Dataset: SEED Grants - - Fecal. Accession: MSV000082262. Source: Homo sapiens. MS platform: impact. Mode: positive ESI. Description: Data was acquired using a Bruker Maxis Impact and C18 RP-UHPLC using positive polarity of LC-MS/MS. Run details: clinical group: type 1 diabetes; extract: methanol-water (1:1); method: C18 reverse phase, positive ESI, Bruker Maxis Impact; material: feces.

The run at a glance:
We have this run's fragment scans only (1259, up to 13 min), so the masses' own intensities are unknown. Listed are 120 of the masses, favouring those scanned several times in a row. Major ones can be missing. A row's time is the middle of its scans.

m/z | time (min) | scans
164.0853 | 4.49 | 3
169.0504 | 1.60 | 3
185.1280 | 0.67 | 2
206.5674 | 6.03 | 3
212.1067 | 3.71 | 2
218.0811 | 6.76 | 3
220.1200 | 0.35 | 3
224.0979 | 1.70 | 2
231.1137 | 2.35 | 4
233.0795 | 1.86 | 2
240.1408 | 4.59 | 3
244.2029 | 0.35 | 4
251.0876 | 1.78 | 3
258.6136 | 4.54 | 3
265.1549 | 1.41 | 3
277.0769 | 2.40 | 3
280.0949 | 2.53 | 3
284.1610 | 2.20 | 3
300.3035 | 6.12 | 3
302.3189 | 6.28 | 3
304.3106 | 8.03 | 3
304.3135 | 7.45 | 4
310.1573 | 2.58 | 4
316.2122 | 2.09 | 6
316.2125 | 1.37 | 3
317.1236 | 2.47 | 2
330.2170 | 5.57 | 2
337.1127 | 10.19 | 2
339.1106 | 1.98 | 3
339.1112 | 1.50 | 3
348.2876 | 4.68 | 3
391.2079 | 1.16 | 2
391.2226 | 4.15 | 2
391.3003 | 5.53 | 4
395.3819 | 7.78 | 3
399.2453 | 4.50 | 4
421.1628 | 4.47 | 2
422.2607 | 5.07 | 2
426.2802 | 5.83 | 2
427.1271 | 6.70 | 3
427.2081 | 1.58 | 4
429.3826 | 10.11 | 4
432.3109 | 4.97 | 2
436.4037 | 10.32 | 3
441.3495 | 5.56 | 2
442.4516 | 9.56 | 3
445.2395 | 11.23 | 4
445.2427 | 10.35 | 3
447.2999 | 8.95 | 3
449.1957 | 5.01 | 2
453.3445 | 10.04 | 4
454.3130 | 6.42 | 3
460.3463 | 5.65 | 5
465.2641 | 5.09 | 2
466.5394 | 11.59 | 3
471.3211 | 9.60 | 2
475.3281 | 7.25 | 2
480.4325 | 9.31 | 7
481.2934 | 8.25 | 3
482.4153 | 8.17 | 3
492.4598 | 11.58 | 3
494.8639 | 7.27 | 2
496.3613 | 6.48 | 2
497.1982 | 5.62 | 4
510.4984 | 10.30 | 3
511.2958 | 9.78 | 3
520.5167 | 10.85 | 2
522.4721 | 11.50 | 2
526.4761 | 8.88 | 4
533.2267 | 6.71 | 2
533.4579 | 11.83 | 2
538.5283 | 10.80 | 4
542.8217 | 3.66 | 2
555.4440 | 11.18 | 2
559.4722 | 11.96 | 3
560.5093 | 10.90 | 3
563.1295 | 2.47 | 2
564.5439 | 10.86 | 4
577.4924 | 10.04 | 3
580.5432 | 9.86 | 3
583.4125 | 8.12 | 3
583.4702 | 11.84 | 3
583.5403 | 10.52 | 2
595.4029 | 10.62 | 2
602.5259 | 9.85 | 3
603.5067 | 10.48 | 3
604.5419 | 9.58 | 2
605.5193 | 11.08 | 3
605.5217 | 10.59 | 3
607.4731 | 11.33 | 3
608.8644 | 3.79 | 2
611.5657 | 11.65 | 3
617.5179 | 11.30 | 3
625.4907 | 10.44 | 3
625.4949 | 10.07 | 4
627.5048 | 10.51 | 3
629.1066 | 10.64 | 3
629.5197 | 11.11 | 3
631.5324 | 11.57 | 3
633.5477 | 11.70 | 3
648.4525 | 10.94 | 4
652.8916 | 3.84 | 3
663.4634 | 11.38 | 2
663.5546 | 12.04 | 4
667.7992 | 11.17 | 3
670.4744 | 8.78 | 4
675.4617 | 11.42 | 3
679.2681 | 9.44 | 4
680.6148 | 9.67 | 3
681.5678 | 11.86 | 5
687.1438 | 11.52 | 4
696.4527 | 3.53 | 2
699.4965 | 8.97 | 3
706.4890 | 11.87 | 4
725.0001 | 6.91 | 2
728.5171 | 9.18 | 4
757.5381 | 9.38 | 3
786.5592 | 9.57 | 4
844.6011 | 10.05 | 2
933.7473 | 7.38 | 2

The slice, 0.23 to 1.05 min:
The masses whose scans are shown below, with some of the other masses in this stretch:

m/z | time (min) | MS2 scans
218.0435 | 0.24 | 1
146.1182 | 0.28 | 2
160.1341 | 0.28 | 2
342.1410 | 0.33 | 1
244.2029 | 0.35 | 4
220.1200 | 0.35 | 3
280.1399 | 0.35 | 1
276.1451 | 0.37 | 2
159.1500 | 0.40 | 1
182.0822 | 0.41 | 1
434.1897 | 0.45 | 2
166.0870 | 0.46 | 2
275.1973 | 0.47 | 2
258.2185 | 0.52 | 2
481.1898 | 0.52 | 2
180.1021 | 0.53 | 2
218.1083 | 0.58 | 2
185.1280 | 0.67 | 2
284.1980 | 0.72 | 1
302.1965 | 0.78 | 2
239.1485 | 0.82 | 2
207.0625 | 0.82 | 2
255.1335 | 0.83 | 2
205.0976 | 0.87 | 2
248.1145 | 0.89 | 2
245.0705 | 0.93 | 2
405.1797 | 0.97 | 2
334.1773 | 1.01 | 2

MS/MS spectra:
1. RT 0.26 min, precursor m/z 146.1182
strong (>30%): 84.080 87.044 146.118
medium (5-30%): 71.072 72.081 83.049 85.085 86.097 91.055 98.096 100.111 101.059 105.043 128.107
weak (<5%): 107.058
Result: The ion is C7H16NO2+.
Assigned peaks: 72.081: C4H10N+ (loss of C3H6O2); 83.049: C5H7O+; 84.080: C5H10N+ (loss of C2H6O2); 86.097: C5H12N+ (loss of C2H4O2); 87.044: C4H7O2+ (loss of C3H9N); 98.096: C6H12N+ (loss of CH4O2); 100.111: C6H14N+ (loss of CH2O2); 101.059: C5H9O2+ (loss of C2H7N); 128.107: C7H14NO+ (loss of H2O); 146.118: C7H16NO2+ (precursor)

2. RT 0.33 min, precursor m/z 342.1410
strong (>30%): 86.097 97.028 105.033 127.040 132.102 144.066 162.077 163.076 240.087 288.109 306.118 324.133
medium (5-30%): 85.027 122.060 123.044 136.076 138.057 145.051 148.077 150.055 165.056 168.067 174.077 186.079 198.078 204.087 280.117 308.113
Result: Ion C12H24NO10+, likely [M+H]+ of C12H23NO10; structure open.
Chance of each structure for C12H23NO10 [M+H]+: O=C(CNC1C(O)OC(CO)C(O)C1O)C(O)C(O)C(O)CO 0.06; 6-(alpha-glucosaminyl)-1D-myo-inositol, NC1C(OC2C(O)C(O)C(O)C(O)C2O)OC(CO)C(O)C1O 0.04; NC1C(OC2C(O)OC(CO)C(O)C2O)OC(CO)C(O)C1O 0.04; Trehalosamine, NC1C(OC2OC(CO)C(O)C(O)C2O)OC(CO)C(O)C1O 0.04; something else 0.82
Assigned peaks: 85.027: C4H5O2+; 86.097: C5H12N+; 97.028: C5H5O2+; 105.033: C7H5O+; 122.060: C7H8NO+; 123.044: C7H7O2+; 127.040: C6H7O3+; 132.102: C6H14NO2+; 136.076: C8H10NO+; 144.066: C6H10NO3+; 145.051: C6H9O4+; 148.077: C9H10NO+; 150.055: C8H8NO2+; 162.077: C6H12NO4+; 163.076: C10H11O2+; 165.056: C9H9O3+; 168.067: C8H10NO3+; 174.077: C7H12NO4+; 198.078: C9H12NO4+; 204.087: C8H14NO5+; 240.087: C11H14NO5+; 288.109: C12H18NO7+ (loss of 3 H2O); 306.118: C12H20NO8+ (loss of 2 H2O); 324.133: C12H22NO9+ (loss of H2O)

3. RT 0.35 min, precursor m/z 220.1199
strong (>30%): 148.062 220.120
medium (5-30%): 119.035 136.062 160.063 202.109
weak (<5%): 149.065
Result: Tentatively Zeatin, CC(=CCNc1nc[nH]c2ncnc1-2)CO (C10H13N5O, [M+H]+).
Chance of each structure for C10H13N5O [M+H]+: Zeatin, CC(=CCNc1nc[nH]c2ncnc1-2)CO 0.58; 3-ethyl-1-(7H-purin-6-yl)azetidin-3-ol, CCC1(O)CN(c2ncnc3nc[nH]c23)C1 0.09; something else 0.33
Assigned peaks: 119.035: C5H3N4+; 136.062: C5H6N5+ (loss of C5H8O); 148.062: C6H6N5+ (loss of C4H8O); 160.063: C7H6N5+ (loss of C3H8O); 202.109: C10H12N5+ (loss of H2O); 220.120: C10H14N5O+ (precursor)

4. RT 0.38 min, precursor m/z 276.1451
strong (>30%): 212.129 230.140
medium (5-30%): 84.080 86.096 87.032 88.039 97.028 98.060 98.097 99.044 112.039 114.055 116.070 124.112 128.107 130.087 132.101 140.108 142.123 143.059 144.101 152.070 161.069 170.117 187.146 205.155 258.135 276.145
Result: The ion is C12H22NO6+.
Assigned peaks: 84.080: C5H10N+; 86.096: C5H12N+; 88.039: C3H6NO2+; 97.028: C5H5O2+; 98.060: C5H8NO+; 98.097: C6H12N+; 99.044: C5H7O2+; 112.039: C5H6NO2+; 114.055: C5H8NO2+; 116.070: C5H10NO2+; 124.112: C8H14N+; 128.107: C7H14NO+; 130.087: C6H12NO2+; 132.101: C6H14NO2+; 140.108: C8H14NO+; 142.123: C8H16NO+; 144.101: C7H14NO2+; 170.117: C9H16NO2+; 212.129: C11H18NO3+ (loss of CH2O2 + H2O); 230.140: C11H20NO4+ (loss of CH2O2); 258.135: C12H20NO5+ (loss of H2O); 276.145: C12H22NO6+ (precursor)

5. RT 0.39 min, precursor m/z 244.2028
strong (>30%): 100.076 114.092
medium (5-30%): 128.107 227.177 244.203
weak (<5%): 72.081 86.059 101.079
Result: Ion C12H26N3O2+, likely [M+H]+ of C12H25N3O2; structure open. Likely class: Carboxylic acids and derivatives.
Chance of each structure for C12H25N3O2 [M+H]+: CCC(=O)NCCCCNCCCNC(C)=O (in silico) 0.11; CCC(=O)NCCCNCCCCNC(C)=O (in silico) 0.05; something else 0.84
Assigned peaks: 72.081: C4H10N+; 86.059: C4H8NO+; 100.076: C5H10NO+; 114.092: C6H12NO+; 128.107: C7H14NO+; 227.177: C12H23N2O2+ (loss of NH3); 244.203: C12H26N3O2+ (precursor)

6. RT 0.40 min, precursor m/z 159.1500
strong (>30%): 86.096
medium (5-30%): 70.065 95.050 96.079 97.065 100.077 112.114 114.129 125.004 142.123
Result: Ion C8H19N2O+, likely [M+H]+ of C8H18N2O; structure open.
Assigned peaks: 70.065: C4H8N+ (loss of C4H11NO); 86.096: C5H12N+ (loss of C3H7NO); 96.079: C6H10N+; 100.077: C5H10NO+ (loss of C3H9N); 112.114: C7H14N+ (loss of CH5NO); 114.129: C7H16N+ (loss of CH3NO); 142.123: C8H16NO+ (loss of NH3)

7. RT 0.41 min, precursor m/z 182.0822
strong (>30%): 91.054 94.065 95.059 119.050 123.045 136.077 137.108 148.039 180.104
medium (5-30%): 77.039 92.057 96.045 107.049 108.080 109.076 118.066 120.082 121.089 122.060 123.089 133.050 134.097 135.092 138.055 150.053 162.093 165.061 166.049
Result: Ion C9H12NO3+, likely [M+H]+ of C9H11NO3; structure open.
Chance of each structure for C9H11NO3 [M+H]+: 3-Hydroxyphenylalanine, NC(Cc1cccc(O)c1)C(=O)O 0.06; o-Tyrosine, NC(Cc1ccccc1O)C(=O)O 0.04; something else 0.90
Assigned peaks: 77.039: C6H5+; 91.054: C7H7+ (loss of C2H5NO3); 94.065: C6H8N+ (loss of C3H4O3); 96.045: C5H6NO+ (loss of C4H6O2); 107.049: C7H7O+ (loss of C2H5NO2); 108.080: C7H10N+ (loss of C2H2O3); 118.066: C8H8N+ (loss of CH2O2 + H2O); 119.050: C8H7O+ (loss of CH5NO2); 120.082: C8H10N+ (loss of CH2O3); 122.060: C7H8NO+ (loss of C2H4O2); 123.045: C7H7O2+ (loss of C2H5NO); 136.077: C8H10NO+ (loss of CH2O2); 138.055: C7H8NO2+ (loss of C2H4O); 148.039: C8H6NO2+; 166.049: C8H8NO3+ (loss of CH4)

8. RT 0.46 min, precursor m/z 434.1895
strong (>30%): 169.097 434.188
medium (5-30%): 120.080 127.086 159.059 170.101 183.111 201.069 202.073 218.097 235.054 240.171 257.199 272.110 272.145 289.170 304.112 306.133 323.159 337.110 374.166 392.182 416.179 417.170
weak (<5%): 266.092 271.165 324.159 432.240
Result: Ion C17H32N5O4S2+, likely [M+H]+ of C17H31N5O4S2; structure open. This scan alone may not settle the call.
Assigned peaks: 120.080: C8H10N+; 127.086: C6H11N2O+; 159.059: C6H11N2OS+; 169.097: C8H13N2O2+; 235.054: C11H11N2O2S+; 240.171: C12H22N3O2+; 257.199: C12H25N4O2+; 266.092: C7H16N5O4S+; 271.165: C13H23N2O4+; 272.145: C12H22N3O2S+; 289.170: C12H25N4O2S+; 306.133: C12H24N3O2S2+; 323.159: C12H27N4O2S2+; 324.159: C16H26N3S2+; 374.166: C15H28N5O2S2+ (loss of C2H4O2); 392.182: C15H30N5O3S2+ (loss of C2H2O); 416.179: C17H30N5O3S2+ (loss of H2O); 434.188: C17H32N5O4S2+ (precursor)

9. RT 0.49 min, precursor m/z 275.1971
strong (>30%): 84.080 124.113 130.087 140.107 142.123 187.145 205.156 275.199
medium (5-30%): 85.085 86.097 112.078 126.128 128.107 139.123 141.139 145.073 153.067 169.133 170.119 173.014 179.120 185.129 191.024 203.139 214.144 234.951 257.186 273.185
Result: The ion is C13H27N2O4+. Possibly formed in the source.
Assigned peaks: 84.080: C5H10N+; 86.097: C5H12N+; 112.078: C6H10NO+; 124.113: C8H14N+; 126.128: C8H16N+; 128.107: C7H14NO+; 130.087: C6H12NO2+; 139.123: C8H15N2+; 140.107: C8H14NO+; 141.139: C8H17N2+; 142.123: C8H16NO+; 169.133: C9H17N2O+; 170.119: C9H16NO2+; 179.120: C10H15N2O+; 185.129: C9H17N2O2+ (loss of C4H10O2); 187.145: C9H19N2O2+ (loss of C4H8O2); 203.139: C9H19N2O3+ (loss of C4H8O); 205.156: C9H21N2O3+ (loss of C4H6O); 214.144: C11H20NO3+ (loss of C2H7NO); 257.186: C13H25N2O3+ (loss of H2O); 275.199: C13H27N2O4+ (precursor)

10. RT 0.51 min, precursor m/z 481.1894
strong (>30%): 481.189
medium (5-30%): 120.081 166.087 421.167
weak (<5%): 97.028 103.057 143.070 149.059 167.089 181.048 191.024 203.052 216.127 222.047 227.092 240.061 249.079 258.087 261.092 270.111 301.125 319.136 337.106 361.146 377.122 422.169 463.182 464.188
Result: Precursor loses H2O to 463.182, C2H4O2 to 421.167, C6H12O6 to 301.125.

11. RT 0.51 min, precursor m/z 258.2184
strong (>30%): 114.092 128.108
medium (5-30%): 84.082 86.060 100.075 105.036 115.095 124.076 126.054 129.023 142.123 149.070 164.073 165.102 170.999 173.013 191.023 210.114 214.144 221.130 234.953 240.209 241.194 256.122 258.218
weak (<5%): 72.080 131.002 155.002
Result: Ion C13H28N3O2+, likely [M+H]+ of C13H27N3O2; structure open.
Assigned peaks: 72.080: C4H10N+; 84.082: C5H10N+; 86.060: C4H8NO+; 100.075: C5H10NO+; 114.092: C6H12NO+; 124.076: C7H10NO+; 126.054: C6H8NO2+; 128.108: C7H14NO+; 142.123: C8H16NO+; 240.209: C13H26N3O+ (loss of H2O); 241.194: C13H25N2O2+ (loss of NH3); 258.218: C13H28N3O2+ (precursor)

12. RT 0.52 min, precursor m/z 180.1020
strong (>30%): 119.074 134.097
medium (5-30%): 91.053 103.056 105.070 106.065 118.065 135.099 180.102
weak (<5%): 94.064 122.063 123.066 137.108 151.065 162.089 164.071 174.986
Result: Ion C10H14NO2+, likely [M+H]+ of C10H13NO2; structure open.
Chance of each structure for C10H13NO2 [M+H]+: N-Methylphenylalanine, CNC(Cc1ccccc1)C(=O)O 0.45; something else 0.55
Assigned peaks: 91.053: C7H7+ (loss of C3H7NO2); 94.064: C6H8N+ (loss of C4H6O2); 103.056: C8H7+ (loss of C2H7NO2); 105.070: C8H9+ (loss of C2H5NO2); 106.065: C7H8N+ (loss of C3H6O2); 118.065: C8H8N+ (loss of C2H6O2); 134.097: C9H12N+ (loss of CH2O2); 164.071: C9H10NO2+ (loss of CH4); 180.102: C10H14NO2+ (precursor)

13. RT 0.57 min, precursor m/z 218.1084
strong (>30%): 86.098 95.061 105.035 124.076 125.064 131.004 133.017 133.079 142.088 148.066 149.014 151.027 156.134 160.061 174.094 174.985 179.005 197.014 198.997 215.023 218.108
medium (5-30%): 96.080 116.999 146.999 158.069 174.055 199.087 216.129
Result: Fragments with one fitting formula: 142.088 C7H12NO2+, 86.098 C5H12N+. Possible markers: 86.098 (leucine or isoleucine immonium).

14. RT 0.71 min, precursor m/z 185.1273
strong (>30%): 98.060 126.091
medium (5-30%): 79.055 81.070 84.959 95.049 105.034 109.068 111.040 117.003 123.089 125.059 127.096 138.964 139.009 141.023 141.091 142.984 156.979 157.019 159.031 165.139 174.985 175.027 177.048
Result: Tentatively N-[3-(2-oxopyrrolidin-1-yl)propyl]acetamide, CC(=O)NCCCN1CCCC1=O (C9H16N2O2, [M+H]+).
Chance of each structure for C9H16N2O2 [M+H]+: N-[3-(2-oxopyrrolidin-1-yl)propyl]acetamide, CC(=O)NCCCN1CCCC1=O 0.69; something else 0.31
Assigned peaks: 79.055: C6H7+; 81.070: C6H9+; 95.049: C6H7O+ (loss of C3H10N2O); 98.060: C5H8NO+ (loss of C4H9NO); 125.059: C7H9O2+ (loss of C2H8N2); 126.091: C7H12NO+ (loss of C2H5NO); 141.091: C8H13O2+ (loss of CH4N2)

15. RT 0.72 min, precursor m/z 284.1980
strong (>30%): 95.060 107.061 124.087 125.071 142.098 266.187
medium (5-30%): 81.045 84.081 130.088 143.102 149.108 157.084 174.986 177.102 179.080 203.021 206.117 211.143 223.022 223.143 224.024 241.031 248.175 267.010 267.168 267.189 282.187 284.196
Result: Tentative composition C14H26N3O3+.
Assigned peaks: 81.045: C4H5N2+; 84.081: C5H10N+; 95.060: C5H7N2+; 107.061: C6H7N2+; 124.087: C6H10N3+; 125.071: C6H9N2O+; 130.088: C6H12NO2+; 142.098: C6H12N3O+; 149.108: C9H13N2+; 206.117: C12H16NO2+; 211.143: C11H19N2O2+ (loss of C3H7NO); 223.143: C12H19N2O2+ (loss of C2H7NO); 248.175: C14H22N3O+ (loss of 2 H2O); 266.187: C14H24N3O2+ (loss of H2O); 267.168: C14H23N2O3+ (loss of NH3); 284.196: C14H26N3O3+ (precursor)

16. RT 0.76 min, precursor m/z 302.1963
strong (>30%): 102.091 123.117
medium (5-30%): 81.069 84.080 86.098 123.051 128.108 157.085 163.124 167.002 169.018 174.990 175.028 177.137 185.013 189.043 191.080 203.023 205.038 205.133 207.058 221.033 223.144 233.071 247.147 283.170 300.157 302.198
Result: Tentative composition C15H28NO5+. This scan alone may not settle the call.
Assigned peaks: 81.069: C6H9+; 84.080: C5H10N+; 86.098: C5H12N+; 102.091: C5H12NO+; 123.117: C9H15+; 128.108: C7H14NO+; 157.085: C8H13O3+; 302.198: C15H28NO5+ (precursor)

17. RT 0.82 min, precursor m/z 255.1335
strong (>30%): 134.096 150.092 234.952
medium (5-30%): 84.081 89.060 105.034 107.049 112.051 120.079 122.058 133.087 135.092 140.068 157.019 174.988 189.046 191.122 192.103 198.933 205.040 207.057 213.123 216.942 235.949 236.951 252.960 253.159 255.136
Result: Tentative composition C12H19N2O4+. This scan alone may not settle the call.
Chance of each structure for C12H18N2O4 [M+H]+: pyrraline, NC(CCCCn1c(C=O)ccc1CO)C(=O)O 0.11; something else 0.89
Assigned peaks: 84.081: C5H10N+; 89.060: C4H9O2+; 105.034: C7H5O+; 107.049: C7H7O+; 133.087: C6H13O3+; 134.096: C9H12N+; 135.092: C8H11N2+; 150.092: C9H12NO+; 192.103: C11H14NO2+ (loss of CH5NO2); 213.123: C10H17N2O3+ (loss of C2H2O); 255.136: C12H19N2O4+ (precursor)

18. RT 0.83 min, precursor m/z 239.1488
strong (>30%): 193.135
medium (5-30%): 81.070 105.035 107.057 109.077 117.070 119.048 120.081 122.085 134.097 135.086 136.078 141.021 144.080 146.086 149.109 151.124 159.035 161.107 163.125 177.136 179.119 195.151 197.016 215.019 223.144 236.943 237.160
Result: Fragments with one fitting formula: 151.124 C9H15N2+, 109.077 C6H9N2+.

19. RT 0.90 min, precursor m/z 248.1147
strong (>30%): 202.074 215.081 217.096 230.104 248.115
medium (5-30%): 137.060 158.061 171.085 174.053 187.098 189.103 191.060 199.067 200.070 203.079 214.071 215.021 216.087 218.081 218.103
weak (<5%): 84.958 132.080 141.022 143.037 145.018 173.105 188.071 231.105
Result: Ion C11H14N5O2+, likely [M+H]+ of C11H13N5O2; structure open.
Chance of each structure for C11H13N5O2 [M+H]+: CC(CO)c1cn2c3nc[nH]c3c(=O)n(C)c2n1 (in silico) 0.17; something else 0.83
Assigned peaks: 132.080: C9H10N+; 137.060: C8H9O2+; 187.098: C10H11N4+ (loss of CH3NO2); 202.074: C9H8N5O+ (loss of C2H6O); 214.071: C10H8N5O+; 216.087: C10H10N5O+ (loss of CH4O); 218.103: C10H12N5O+ (loss of CH2O); 230.104: C11H12N5O+ (loss of H2O); 248.115: C11H14N5O2+ (precursor)

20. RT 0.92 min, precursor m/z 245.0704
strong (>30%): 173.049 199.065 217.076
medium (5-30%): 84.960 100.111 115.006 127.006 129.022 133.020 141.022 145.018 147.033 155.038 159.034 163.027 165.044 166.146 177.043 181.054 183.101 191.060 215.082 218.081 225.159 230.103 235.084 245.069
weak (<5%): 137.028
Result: Reads as metal adduct ion. This scan alone may not settle the call.

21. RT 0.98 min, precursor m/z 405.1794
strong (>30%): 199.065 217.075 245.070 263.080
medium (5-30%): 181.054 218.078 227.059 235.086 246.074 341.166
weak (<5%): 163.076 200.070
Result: Tentative formulas, best first: C19H25N4O6+, score 0.09.

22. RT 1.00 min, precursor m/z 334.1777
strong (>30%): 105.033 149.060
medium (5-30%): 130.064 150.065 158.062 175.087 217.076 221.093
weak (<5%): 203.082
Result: Tentative formulas, best first: C17H24N3O4+, score 0.29.

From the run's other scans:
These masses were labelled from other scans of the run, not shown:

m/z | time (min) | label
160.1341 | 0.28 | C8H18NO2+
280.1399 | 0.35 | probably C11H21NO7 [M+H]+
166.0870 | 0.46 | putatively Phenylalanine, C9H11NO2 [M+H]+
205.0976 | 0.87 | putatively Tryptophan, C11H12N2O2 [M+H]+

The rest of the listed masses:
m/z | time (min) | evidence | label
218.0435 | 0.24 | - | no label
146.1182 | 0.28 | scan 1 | C7H16NO2+
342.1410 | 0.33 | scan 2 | probably C12H23NO10 [M+H]+
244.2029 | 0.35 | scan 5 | probably C12H25N3O2 [M+H]+
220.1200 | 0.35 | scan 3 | tentatively Zeatin, C10H13N5O [M+H]+
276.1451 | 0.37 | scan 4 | C12H22NO6+
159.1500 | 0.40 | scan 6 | probably C8H18N2O [M+H]+
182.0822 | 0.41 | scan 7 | probably C9H11NO3 [M+H]+
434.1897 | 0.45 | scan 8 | probably C17H31N5O4S2 [M+H]+
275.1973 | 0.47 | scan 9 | C13H27N2O4+
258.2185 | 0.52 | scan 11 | probably C13H27N3O2 [M+H]+
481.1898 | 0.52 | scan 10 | no label
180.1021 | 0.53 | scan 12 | probably C10H13NO2 [M+H]+
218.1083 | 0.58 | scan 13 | no label
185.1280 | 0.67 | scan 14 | tentatively N-[3-(2-oxopyrrolidin-1-yl)propyl]acetamide, C9H16N2O2 [M+H]+
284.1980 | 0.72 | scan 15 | tentatively C14H26N3O3+
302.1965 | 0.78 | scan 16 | tentatively C15H28NO5+
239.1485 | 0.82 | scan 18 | no label
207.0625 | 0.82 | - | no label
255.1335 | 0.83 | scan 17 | tentatively C12H19N2O4+
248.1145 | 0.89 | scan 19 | probably C11H13N5O2 [M+H]+
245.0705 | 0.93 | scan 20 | probably a metal adduct ion
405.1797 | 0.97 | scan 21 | no label
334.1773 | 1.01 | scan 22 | no label